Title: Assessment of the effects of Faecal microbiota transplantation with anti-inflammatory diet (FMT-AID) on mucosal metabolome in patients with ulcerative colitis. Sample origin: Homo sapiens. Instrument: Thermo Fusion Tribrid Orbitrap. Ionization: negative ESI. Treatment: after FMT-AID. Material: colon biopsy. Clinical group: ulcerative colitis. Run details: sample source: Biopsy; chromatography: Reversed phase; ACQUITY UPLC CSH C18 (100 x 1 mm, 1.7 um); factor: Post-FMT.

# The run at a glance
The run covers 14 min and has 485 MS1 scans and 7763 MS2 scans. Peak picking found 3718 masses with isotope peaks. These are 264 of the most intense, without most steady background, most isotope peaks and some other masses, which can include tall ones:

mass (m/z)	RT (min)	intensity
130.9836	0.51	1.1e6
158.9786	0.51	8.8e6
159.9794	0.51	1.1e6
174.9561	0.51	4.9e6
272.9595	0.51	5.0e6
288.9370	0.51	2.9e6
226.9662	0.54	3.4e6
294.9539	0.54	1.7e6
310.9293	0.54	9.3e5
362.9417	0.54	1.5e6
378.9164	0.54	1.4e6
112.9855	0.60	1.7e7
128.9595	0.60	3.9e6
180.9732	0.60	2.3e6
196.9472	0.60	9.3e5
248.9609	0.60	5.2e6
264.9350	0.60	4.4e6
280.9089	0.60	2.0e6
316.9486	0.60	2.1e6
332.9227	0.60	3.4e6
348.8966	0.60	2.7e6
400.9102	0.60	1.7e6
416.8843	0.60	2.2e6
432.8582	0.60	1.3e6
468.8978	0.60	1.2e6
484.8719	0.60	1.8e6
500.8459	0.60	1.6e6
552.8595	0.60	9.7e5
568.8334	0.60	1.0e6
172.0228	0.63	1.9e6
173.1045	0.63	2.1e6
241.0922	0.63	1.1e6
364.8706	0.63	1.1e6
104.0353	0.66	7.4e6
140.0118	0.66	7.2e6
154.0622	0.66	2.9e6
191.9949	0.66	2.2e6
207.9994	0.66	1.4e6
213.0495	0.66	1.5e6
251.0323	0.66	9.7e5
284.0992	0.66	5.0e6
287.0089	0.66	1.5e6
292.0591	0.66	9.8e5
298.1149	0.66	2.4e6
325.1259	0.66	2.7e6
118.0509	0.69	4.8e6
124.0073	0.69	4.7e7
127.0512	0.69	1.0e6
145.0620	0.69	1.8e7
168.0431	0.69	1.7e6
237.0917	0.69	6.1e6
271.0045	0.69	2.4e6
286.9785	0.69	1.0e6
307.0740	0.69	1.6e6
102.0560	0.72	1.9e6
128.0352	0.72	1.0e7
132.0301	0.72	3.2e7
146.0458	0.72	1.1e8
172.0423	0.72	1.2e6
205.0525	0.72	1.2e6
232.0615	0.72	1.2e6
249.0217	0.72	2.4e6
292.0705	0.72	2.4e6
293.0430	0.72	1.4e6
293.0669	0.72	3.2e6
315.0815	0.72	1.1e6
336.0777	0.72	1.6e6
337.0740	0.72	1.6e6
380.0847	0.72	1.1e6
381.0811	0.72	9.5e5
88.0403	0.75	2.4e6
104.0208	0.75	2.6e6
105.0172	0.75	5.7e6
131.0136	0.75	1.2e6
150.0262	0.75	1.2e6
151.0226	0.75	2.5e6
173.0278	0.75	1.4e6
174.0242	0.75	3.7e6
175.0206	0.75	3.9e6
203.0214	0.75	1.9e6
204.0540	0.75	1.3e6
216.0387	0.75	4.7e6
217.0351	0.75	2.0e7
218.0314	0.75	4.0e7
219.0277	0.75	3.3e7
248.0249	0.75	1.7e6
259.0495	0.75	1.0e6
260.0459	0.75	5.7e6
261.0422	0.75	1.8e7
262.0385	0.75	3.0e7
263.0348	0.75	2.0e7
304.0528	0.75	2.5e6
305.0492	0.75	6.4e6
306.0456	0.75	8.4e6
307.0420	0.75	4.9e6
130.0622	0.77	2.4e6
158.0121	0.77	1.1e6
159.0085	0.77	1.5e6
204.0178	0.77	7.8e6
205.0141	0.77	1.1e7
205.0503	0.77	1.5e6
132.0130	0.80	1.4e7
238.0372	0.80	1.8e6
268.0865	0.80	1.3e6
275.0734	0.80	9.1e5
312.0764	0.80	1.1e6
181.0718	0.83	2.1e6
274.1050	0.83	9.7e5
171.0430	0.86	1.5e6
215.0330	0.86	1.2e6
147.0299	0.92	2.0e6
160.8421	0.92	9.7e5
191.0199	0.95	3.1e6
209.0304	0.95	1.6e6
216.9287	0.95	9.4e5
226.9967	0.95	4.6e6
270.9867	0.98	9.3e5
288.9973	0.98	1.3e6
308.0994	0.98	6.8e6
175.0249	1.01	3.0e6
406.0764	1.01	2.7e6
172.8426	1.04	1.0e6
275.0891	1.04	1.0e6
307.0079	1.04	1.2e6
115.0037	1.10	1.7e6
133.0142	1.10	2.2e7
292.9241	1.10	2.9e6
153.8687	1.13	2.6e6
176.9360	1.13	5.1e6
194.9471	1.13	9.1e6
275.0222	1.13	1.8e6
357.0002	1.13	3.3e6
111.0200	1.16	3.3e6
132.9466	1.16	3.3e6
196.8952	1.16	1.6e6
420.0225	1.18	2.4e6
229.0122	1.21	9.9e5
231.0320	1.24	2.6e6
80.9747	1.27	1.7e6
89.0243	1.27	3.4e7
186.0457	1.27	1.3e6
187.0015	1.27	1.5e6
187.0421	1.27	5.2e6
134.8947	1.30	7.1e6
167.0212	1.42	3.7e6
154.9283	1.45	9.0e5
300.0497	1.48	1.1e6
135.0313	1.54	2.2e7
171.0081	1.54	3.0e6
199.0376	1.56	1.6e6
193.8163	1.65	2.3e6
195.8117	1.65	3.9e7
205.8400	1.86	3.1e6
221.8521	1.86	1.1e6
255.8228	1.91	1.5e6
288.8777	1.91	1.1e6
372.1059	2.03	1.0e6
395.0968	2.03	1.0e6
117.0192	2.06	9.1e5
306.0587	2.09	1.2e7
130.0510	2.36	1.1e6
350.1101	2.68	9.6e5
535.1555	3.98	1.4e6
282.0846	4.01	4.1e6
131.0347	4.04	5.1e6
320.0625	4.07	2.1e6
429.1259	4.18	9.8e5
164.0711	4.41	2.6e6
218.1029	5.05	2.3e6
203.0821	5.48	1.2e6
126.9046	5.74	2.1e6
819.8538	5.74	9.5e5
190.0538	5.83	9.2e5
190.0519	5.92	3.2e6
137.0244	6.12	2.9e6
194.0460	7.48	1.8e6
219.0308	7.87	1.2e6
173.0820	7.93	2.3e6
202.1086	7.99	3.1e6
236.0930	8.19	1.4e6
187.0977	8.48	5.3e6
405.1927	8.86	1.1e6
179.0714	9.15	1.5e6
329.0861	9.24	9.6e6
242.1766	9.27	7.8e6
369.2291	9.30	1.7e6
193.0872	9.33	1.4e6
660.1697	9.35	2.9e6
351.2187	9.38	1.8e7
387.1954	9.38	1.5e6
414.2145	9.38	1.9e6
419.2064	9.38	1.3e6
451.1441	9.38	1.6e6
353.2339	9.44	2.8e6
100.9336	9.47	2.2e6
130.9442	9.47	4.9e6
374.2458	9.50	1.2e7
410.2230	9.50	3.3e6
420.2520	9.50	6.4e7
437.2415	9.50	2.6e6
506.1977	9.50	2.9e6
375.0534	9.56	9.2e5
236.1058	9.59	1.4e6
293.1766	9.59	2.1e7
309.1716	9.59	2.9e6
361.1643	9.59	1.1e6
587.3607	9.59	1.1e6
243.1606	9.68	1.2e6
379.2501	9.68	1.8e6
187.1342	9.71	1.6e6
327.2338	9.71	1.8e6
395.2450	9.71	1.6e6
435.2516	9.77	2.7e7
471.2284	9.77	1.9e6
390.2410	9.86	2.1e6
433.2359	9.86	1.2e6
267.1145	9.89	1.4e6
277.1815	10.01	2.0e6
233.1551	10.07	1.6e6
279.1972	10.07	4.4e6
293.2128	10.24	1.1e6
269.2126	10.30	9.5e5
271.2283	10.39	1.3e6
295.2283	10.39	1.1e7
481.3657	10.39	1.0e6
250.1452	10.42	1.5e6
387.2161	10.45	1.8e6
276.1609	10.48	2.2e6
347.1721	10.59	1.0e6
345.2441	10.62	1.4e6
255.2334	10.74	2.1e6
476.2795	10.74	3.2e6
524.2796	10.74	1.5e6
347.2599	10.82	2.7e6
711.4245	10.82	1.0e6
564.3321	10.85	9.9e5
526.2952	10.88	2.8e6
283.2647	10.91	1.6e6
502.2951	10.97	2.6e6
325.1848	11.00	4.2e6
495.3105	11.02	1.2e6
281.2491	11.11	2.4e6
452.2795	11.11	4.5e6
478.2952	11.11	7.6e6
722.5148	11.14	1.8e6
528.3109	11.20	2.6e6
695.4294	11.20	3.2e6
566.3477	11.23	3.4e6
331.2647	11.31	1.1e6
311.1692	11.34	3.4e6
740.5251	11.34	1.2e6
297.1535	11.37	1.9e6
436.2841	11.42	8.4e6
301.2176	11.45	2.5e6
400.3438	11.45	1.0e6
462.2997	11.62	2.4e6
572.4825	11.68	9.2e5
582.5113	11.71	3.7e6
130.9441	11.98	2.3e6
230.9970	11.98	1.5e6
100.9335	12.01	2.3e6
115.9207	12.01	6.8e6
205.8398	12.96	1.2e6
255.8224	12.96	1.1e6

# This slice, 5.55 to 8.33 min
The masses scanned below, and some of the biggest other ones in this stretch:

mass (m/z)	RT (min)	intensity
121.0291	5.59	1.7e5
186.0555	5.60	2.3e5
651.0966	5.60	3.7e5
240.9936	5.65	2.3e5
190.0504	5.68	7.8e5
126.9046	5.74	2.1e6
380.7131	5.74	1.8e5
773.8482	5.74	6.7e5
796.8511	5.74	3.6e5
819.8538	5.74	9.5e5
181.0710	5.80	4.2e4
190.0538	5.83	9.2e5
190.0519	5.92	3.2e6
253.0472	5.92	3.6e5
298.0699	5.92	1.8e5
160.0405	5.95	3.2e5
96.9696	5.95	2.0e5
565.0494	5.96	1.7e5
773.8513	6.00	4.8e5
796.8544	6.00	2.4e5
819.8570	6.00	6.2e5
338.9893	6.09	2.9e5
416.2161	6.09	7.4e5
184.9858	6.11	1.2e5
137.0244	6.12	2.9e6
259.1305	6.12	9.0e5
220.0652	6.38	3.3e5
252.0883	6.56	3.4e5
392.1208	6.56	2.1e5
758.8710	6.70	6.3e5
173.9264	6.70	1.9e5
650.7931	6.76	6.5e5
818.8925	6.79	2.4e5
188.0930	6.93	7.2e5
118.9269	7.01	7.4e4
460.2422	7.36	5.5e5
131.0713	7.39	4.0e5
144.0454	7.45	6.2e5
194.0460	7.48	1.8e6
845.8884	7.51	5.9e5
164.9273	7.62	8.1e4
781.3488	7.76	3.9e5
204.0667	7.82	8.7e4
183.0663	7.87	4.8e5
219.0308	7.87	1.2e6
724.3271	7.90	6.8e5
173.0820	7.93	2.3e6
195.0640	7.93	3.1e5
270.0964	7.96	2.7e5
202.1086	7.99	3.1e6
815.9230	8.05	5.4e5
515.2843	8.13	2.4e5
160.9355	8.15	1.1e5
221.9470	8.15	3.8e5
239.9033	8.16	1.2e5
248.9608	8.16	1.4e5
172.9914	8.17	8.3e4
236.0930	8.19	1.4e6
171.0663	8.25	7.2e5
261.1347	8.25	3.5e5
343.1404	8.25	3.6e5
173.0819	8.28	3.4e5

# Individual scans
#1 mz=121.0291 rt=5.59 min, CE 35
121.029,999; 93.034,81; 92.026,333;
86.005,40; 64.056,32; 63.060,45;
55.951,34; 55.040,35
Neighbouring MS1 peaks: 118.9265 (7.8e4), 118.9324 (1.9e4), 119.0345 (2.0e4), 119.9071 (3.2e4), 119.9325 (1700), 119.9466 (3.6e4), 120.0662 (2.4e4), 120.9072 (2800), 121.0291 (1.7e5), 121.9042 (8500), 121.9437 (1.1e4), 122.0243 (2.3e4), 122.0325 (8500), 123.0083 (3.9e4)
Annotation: Likely formula C7H6O2 ([M-H]-, ion C7H5O2-). A better scan would help confirm this.
Fragment ions: 92.026 C6H4O-•; 93.034 C6H5O- (loss of CO); 121.029 precursor
Candidates for C7H6O2 [M-H]-, with the chance of each: 34% 4-hydroxybenzaldehyde, O=Cc1ccc(O)cc1; 16% 2-Hydroxybenzaldehyde, O=Cc1ccccc1O; 11% 3-Hydroxybenzaldehyde, O=Cc1cccc(O)c1; 39% other

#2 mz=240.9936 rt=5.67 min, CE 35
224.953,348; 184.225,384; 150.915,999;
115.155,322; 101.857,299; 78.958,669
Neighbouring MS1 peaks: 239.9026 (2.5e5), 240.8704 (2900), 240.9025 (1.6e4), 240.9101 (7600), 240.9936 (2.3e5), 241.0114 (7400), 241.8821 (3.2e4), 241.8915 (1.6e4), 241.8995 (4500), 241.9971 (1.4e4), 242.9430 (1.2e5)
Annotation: Reads as inorganic or metal-containing ion.

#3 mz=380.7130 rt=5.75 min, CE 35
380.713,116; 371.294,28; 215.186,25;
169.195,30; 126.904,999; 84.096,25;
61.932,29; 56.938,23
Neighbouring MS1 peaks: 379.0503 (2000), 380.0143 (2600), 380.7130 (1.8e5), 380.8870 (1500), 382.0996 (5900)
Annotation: Reads as inorganic or metal-containing ion.

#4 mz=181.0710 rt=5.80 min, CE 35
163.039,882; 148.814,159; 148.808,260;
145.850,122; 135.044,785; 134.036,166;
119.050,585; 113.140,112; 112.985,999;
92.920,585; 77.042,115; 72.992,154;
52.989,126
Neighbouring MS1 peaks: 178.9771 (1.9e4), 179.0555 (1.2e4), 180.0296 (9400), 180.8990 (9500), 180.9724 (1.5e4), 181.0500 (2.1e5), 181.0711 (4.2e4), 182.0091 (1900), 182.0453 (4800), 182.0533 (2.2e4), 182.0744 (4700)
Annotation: Best ion formula, uncertain: C6H13O6-. Some main peaks are unassigned, so the spectrum may be mixed. The spectrum may be mixed.

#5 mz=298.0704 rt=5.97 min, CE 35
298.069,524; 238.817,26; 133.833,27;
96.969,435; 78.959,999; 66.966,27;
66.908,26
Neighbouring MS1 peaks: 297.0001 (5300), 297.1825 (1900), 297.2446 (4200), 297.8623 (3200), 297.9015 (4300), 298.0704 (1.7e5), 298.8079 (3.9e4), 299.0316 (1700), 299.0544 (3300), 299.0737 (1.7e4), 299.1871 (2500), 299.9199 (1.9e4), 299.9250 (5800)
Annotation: Likely formula C9H18NO8P ([M-H]-, ion C9H17NO8P-).
Fragment ions: 78.959 O3P-; 96.969 H2O4P-; 298.069 precursor
Candidates for C9H18NO8P [M-H]-, with the chance of each: 46% Phosphopantothenic acid, CC(C)(COP(=O)(O)O)C(O)C(=O)NCCC(=O)O; 6% CC(=O)NC1C(O)CC(COP(=O)(O)O)C(O)C1O; 48% other

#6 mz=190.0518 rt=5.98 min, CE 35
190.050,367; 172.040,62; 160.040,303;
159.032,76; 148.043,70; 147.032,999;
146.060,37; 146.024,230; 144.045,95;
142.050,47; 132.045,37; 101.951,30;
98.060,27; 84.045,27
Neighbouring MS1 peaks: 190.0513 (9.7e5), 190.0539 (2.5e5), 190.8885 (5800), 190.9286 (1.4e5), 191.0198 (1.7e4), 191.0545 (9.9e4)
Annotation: Composition C10H8NO3-; not identified further.
Fragment ions: 144.045 C9H6NO- (loss of CH2O2); 147.032 C8H5NO2-•; 160.040 C9H6NO2- (loss of CH2O); 172.040 C10H6NO2- (loss of H2O); 190.050 precursor

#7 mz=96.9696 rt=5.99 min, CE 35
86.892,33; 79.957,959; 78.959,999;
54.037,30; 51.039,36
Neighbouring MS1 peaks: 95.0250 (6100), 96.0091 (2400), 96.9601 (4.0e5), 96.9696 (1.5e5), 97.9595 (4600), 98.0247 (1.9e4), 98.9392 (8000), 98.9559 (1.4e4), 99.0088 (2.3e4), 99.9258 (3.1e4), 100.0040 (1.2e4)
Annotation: Composition H2O4P-; not identified further. May be an in-source fragment.
Fragment ions: 78.959 O3P- (loss of H2O)

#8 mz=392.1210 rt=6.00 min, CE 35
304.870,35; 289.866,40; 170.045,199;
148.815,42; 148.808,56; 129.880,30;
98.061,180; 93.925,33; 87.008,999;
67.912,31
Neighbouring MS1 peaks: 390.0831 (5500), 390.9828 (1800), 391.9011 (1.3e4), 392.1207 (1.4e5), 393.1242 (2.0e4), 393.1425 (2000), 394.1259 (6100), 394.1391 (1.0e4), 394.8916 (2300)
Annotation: Likely formula C15H23NO11 ([M-H]-, ion C15H22NO11-).
Fragment ions: 87.008 C3H3O3-; 98.061 C5H8NO-; 170.045 C7H8NO4-
Candidates for C15H23NO11 [M-H]-, with the chance of each: 18% CC(=O)NC1C(O)CC(O)(C(=O)O)OC1C(O)C(COC(C)=O)OC(C)=O; 12% CC(=O)NC1C(O)CC(O)(C(=O)O)OC1C(OC(C)=O)C(O)COC(C)=O; 3% CC(=O)NC(C(O)CC(=O)C(=O)O)C(O)C(OC(C)=O)C(O)COC(C)=O; 67% other

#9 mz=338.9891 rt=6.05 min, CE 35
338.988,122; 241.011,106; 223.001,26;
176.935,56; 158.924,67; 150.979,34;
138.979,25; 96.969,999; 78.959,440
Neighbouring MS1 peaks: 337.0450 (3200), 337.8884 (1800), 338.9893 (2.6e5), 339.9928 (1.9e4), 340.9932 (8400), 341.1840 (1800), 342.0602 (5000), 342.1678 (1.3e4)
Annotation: Likely formula C6H14O12P2 ([M-H]-, ion C6H13O12P2-).
Fragment ions: 78.959 O3P-; 96.969 H2O4P-; 241.011 C6H10O8P- (loss of H3PO4); 338.988 precursor

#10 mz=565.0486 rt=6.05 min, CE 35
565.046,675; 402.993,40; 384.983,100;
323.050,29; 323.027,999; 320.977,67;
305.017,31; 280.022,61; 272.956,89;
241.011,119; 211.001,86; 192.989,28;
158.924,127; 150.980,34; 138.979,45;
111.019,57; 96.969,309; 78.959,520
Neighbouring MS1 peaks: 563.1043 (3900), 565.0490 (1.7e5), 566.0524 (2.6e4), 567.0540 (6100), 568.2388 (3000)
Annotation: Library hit: Uridine diphosphate glucose; C15H24N2O17P2; [M-H]-; O=c1nc(O)ccn1C1OC(COP(=O)(O)OP(=O)(O)OC2OC(CO)C(O)C(O)C2O)C(O)C1O. No standard was run, so an isomer is possible.
Fragment ions: 78.959 O3P-; 96.969 H2O4P-; 111.019 C4H3N2O2-; 138.979 C2H4O5P-; 150.980 C3H4O5P-; 192.989 C5H6O6P-; 211.001 C5H8O7P-; 241.011 C6H10O8P-; 280.022 C8H11NO8P-; 320.977 C6H11O11P2-; 384.983 C9H11N2O11P2- (loss of C6H12O6); 402.993 C9H13N2O12P2- (loss of C6H10O5); 565.046 precursor

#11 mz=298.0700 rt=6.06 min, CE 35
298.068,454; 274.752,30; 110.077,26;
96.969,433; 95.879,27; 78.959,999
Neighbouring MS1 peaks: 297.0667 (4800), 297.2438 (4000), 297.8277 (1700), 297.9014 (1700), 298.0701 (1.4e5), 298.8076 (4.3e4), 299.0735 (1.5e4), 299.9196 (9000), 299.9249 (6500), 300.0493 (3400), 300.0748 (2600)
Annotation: Likely formula C9H18NO8P ([M-H]-, ion C9H17NO8P-).
Fragment ions: 78.959 O3P-; 96.969 H2O4P-; 298.068 precursor
Candidates for C9H18NO8P [M-H]-, with the chance of each: 41% Phosphopantothenic acid, CC(C)(COP(=O)(O)O)C(O)C(=O)NCCC(=O)O; 8% CC(NC(=O)C(O)C(C)(C)COP(=O)(O)O)C(=O)O; 6% CC(=O)NC1C(O)CC(COP(=O)(O)O)C(O)C1O; 45% other

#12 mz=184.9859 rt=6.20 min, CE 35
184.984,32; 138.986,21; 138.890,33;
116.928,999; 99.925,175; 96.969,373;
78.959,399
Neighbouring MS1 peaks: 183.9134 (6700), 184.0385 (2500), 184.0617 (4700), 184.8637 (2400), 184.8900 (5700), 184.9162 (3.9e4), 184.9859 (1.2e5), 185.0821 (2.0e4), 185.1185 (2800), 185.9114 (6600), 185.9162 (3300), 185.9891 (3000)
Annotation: Composition C3H6O7P-; not identified further. Some main peaks are unassigned, so the spectrum may be mixed.

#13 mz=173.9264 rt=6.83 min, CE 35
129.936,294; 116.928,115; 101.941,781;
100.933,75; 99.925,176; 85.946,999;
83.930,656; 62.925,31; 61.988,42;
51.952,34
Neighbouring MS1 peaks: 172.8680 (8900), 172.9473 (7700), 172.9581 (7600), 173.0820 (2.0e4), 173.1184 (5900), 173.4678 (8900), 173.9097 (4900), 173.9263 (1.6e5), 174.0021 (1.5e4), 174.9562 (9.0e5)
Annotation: Reads as inorganic or metal-containing ion.

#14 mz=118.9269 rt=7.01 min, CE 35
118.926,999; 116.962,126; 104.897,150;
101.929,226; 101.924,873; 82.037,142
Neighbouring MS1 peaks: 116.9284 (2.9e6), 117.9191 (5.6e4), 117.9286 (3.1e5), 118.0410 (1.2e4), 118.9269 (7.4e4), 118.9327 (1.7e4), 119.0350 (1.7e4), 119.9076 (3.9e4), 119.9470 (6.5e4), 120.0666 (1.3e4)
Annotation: Reads as inorganic or metal-containing ion.

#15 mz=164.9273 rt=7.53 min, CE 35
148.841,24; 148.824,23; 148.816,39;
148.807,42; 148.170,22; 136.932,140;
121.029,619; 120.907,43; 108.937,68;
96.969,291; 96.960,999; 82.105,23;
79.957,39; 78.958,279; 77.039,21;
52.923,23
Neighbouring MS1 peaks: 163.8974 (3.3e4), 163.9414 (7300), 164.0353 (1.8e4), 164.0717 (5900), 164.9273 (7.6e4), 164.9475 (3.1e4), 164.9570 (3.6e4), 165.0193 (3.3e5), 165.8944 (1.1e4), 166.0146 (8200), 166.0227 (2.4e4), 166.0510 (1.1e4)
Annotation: Reads as inorganic or metal-containing ion. The spectrum may be mixed.

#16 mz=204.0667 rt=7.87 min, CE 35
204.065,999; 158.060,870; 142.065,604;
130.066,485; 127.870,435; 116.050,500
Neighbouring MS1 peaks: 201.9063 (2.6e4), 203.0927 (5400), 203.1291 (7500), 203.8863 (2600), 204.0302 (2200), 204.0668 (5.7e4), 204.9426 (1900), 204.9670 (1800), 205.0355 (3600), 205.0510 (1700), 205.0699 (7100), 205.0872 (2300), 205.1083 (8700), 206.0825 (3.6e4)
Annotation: Composition C11H10NO3-; not identified further. A better scan would help confirm this.
Fragment ions: 116.050 C8H6N- (loss of C3H4O3); 130.066 C9H8N- (loss of C2H2O3); 142.065 C10H8N- (loss of CH2O3); 158.060 C10H8NO- (loss of CH2O2); 204.065 precursor

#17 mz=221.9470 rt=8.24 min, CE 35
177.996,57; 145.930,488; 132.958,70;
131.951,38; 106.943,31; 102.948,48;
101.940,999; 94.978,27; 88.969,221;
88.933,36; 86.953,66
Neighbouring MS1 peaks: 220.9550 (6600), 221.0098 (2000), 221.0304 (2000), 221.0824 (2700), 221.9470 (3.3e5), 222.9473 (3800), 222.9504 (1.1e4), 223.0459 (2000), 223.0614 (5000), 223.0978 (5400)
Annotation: Reads as inorganic or metal-containing ion.

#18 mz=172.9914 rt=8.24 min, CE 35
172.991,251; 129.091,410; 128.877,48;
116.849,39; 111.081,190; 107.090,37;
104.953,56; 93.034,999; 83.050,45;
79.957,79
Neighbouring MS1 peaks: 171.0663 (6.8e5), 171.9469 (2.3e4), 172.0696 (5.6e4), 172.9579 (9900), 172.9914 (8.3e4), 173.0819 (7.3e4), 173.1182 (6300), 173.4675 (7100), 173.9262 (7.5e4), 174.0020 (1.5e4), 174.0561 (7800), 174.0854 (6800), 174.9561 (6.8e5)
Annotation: Likely Phenylsulfate, O=S(=O)(O)Oc1ccccc1 (C6H6O4S, [M-H]-). The spectrum may be mixed.
Fragment ions: 93.034 C6H5O- (piece *Oc1ccccc1); 172.991 precursor
Candidates for C6H6O4S [M-H]-, with the chance of each: 85% Phenylsulfate, O=S(=O)(O)Oc1ccccc1; 15% other

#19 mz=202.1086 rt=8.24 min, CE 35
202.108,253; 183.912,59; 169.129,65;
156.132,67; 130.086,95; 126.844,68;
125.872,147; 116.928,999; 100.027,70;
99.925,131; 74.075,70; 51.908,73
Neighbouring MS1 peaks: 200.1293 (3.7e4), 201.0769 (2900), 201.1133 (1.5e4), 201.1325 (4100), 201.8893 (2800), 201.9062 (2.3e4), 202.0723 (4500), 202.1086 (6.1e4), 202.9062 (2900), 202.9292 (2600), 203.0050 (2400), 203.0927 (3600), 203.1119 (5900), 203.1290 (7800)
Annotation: Best ion formula, uncertain: C9H16NO4-. A better scan would help confirm this. Some main peaks are unassigned, so the spectrum may be mixed.

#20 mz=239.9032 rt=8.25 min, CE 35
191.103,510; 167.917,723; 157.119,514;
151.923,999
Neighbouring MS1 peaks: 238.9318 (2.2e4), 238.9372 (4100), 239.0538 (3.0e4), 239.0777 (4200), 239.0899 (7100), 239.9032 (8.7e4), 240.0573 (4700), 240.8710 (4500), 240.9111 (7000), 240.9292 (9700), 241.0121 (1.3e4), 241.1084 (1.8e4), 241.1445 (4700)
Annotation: Best ion formula, uncertain: C6HCl3NO3-. A better scan would help confirm this. Some main peaks are unassigned, so the spectrum may be mixed.

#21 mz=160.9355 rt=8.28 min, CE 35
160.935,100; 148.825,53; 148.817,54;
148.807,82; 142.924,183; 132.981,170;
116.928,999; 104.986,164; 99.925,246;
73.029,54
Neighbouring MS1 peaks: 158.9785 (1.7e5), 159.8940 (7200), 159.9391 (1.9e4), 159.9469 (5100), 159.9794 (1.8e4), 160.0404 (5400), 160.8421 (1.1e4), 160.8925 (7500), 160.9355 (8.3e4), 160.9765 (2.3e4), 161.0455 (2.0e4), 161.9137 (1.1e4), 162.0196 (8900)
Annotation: Reads as inorganic or metal-containing ion.

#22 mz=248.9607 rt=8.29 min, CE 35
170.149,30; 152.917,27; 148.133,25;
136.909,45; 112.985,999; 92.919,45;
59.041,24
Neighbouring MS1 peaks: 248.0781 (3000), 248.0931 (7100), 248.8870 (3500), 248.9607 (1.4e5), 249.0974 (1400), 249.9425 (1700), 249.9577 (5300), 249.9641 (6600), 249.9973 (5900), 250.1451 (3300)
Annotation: Reads as inorganic or metal-containing ion. A better scan would help confirm this.

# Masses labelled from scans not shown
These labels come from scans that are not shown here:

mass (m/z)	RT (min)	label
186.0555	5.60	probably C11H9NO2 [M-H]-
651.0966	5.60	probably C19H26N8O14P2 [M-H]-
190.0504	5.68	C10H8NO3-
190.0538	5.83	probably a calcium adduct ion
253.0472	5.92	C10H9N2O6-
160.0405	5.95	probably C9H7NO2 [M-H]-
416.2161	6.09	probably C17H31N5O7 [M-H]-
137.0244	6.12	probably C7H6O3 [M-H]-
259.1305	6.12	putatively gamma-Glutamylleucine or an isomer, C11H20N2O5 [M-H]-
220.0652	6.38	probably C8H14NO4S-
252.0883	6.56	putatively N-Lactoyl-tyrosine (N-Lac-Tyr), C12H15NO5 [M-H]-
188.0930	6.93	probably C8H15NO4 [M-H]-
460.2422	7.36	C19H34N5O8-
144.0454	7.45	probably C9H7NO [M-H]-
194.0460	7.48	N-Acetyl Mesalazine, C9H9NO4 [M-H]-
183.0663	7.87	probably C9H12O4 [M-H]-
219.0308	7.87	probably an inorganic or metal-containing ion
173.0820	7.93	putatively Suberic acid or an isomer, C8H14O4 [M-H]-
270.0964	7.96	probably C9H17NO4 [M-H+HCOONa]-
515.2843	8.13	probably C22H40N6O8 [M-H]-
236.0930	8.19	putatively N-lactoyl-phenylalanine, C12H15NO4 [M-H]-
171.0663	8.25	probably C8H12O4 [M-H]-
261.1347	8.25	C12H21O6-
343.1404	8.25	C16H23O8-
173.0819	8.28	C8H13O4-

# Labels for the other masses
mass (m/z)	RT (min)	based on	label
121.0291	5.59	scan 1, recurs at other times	probably C7H6O2 [M-H]- (perhaps background, or a peak's tail)
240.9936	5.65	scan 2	probably an inorganic or metal-containing ion
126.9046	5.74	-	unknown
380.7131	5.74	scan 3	probably an inorganic or metal-containing ion
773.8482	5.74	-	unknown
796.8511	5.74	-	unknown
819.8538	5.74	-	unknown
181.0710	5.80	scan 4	tentatively C6H13O6- (the spectrum may be mixed)
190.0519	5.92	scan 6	C10H8NO3-
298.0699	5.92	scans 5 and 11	probably C9H18NO8P [M-H]-
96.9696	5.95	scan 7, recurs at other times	probably H2O4P- (perhaps background, or a peak's tail)
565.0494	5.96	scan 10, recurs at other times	putatively Uridine diphosphate glucose or an isomer, C15H24N2O17P2 [M-H]- (perhaps background, or a peak's tail)
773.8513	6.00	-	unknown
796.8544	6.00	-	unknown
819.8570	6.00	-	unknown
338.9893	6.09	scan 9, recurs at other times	probably C6H14O12P2 [M-H]- (perhaps background, or a peak's tail)
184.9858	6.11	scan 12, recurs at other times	probably C3H6O7P- (the spectrum may be mixed) (perhaps background, or a peak's tail)
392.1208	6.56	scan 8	probably C15H23NO11 [M-H]-
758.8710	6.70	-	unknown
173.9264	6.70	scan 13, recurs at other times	probably an inorganic or metal-containing ion (perhaps background, or a peak's tail)
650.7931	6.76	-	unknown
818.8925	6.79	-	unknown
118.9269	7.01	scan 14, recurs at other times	probably an inorganic or metal-containing ion (perhaps background, or a peak's tail)
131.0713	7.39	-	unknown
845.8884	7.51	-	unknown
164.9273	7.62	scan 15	probably an inorganic or metal-containing ion
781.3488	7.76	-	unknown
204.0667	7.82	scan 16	probably C11H10NO3-
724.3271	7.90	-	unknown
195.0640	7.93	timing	probably [M+Na-2H]- of the molecule that gives 173.0820 (putatively Suberic acid or an isomer)
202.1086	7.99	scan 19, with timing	probably [M-H]- of the molecule that gives 270.0964 (C9H17NO4)
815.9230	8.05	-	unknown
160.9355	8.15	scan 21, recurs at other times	probably an inorganic or metal-containing ion (perhaps background, or a peak's tail)
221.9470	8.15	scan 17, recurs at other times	probably an inorganic or metal-containing ion (perhaps background, or a peak's tail)
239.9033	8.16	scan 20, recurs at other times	tentatively C6HCl3NO3- (the spectrum may be mixed) (perhaps background, or a peak's tail)
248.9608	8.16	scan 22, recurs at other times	probably an inorganic or metal-containing ion (perhaps background, or a peak's tail)
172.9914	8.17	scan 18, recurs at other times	likely Phenylsulfate, C6H6O4S [M-H]- (the spectrum may be mixed) (perhaps background, or a peak's tail)

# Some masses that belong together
- At 7.93 min, 2 masses probably come from one molecule, putatively Suberic acid or an isomer (C8H14O4): 173.0820 [M-H]- and 195.0640 [M+Na-2H]-.
- At 7.96 min, 2 masses probably come from one molecule, C9H17NO4: 270.0964 [M-H+HCOONa]- and 202.1086 [M-H]-.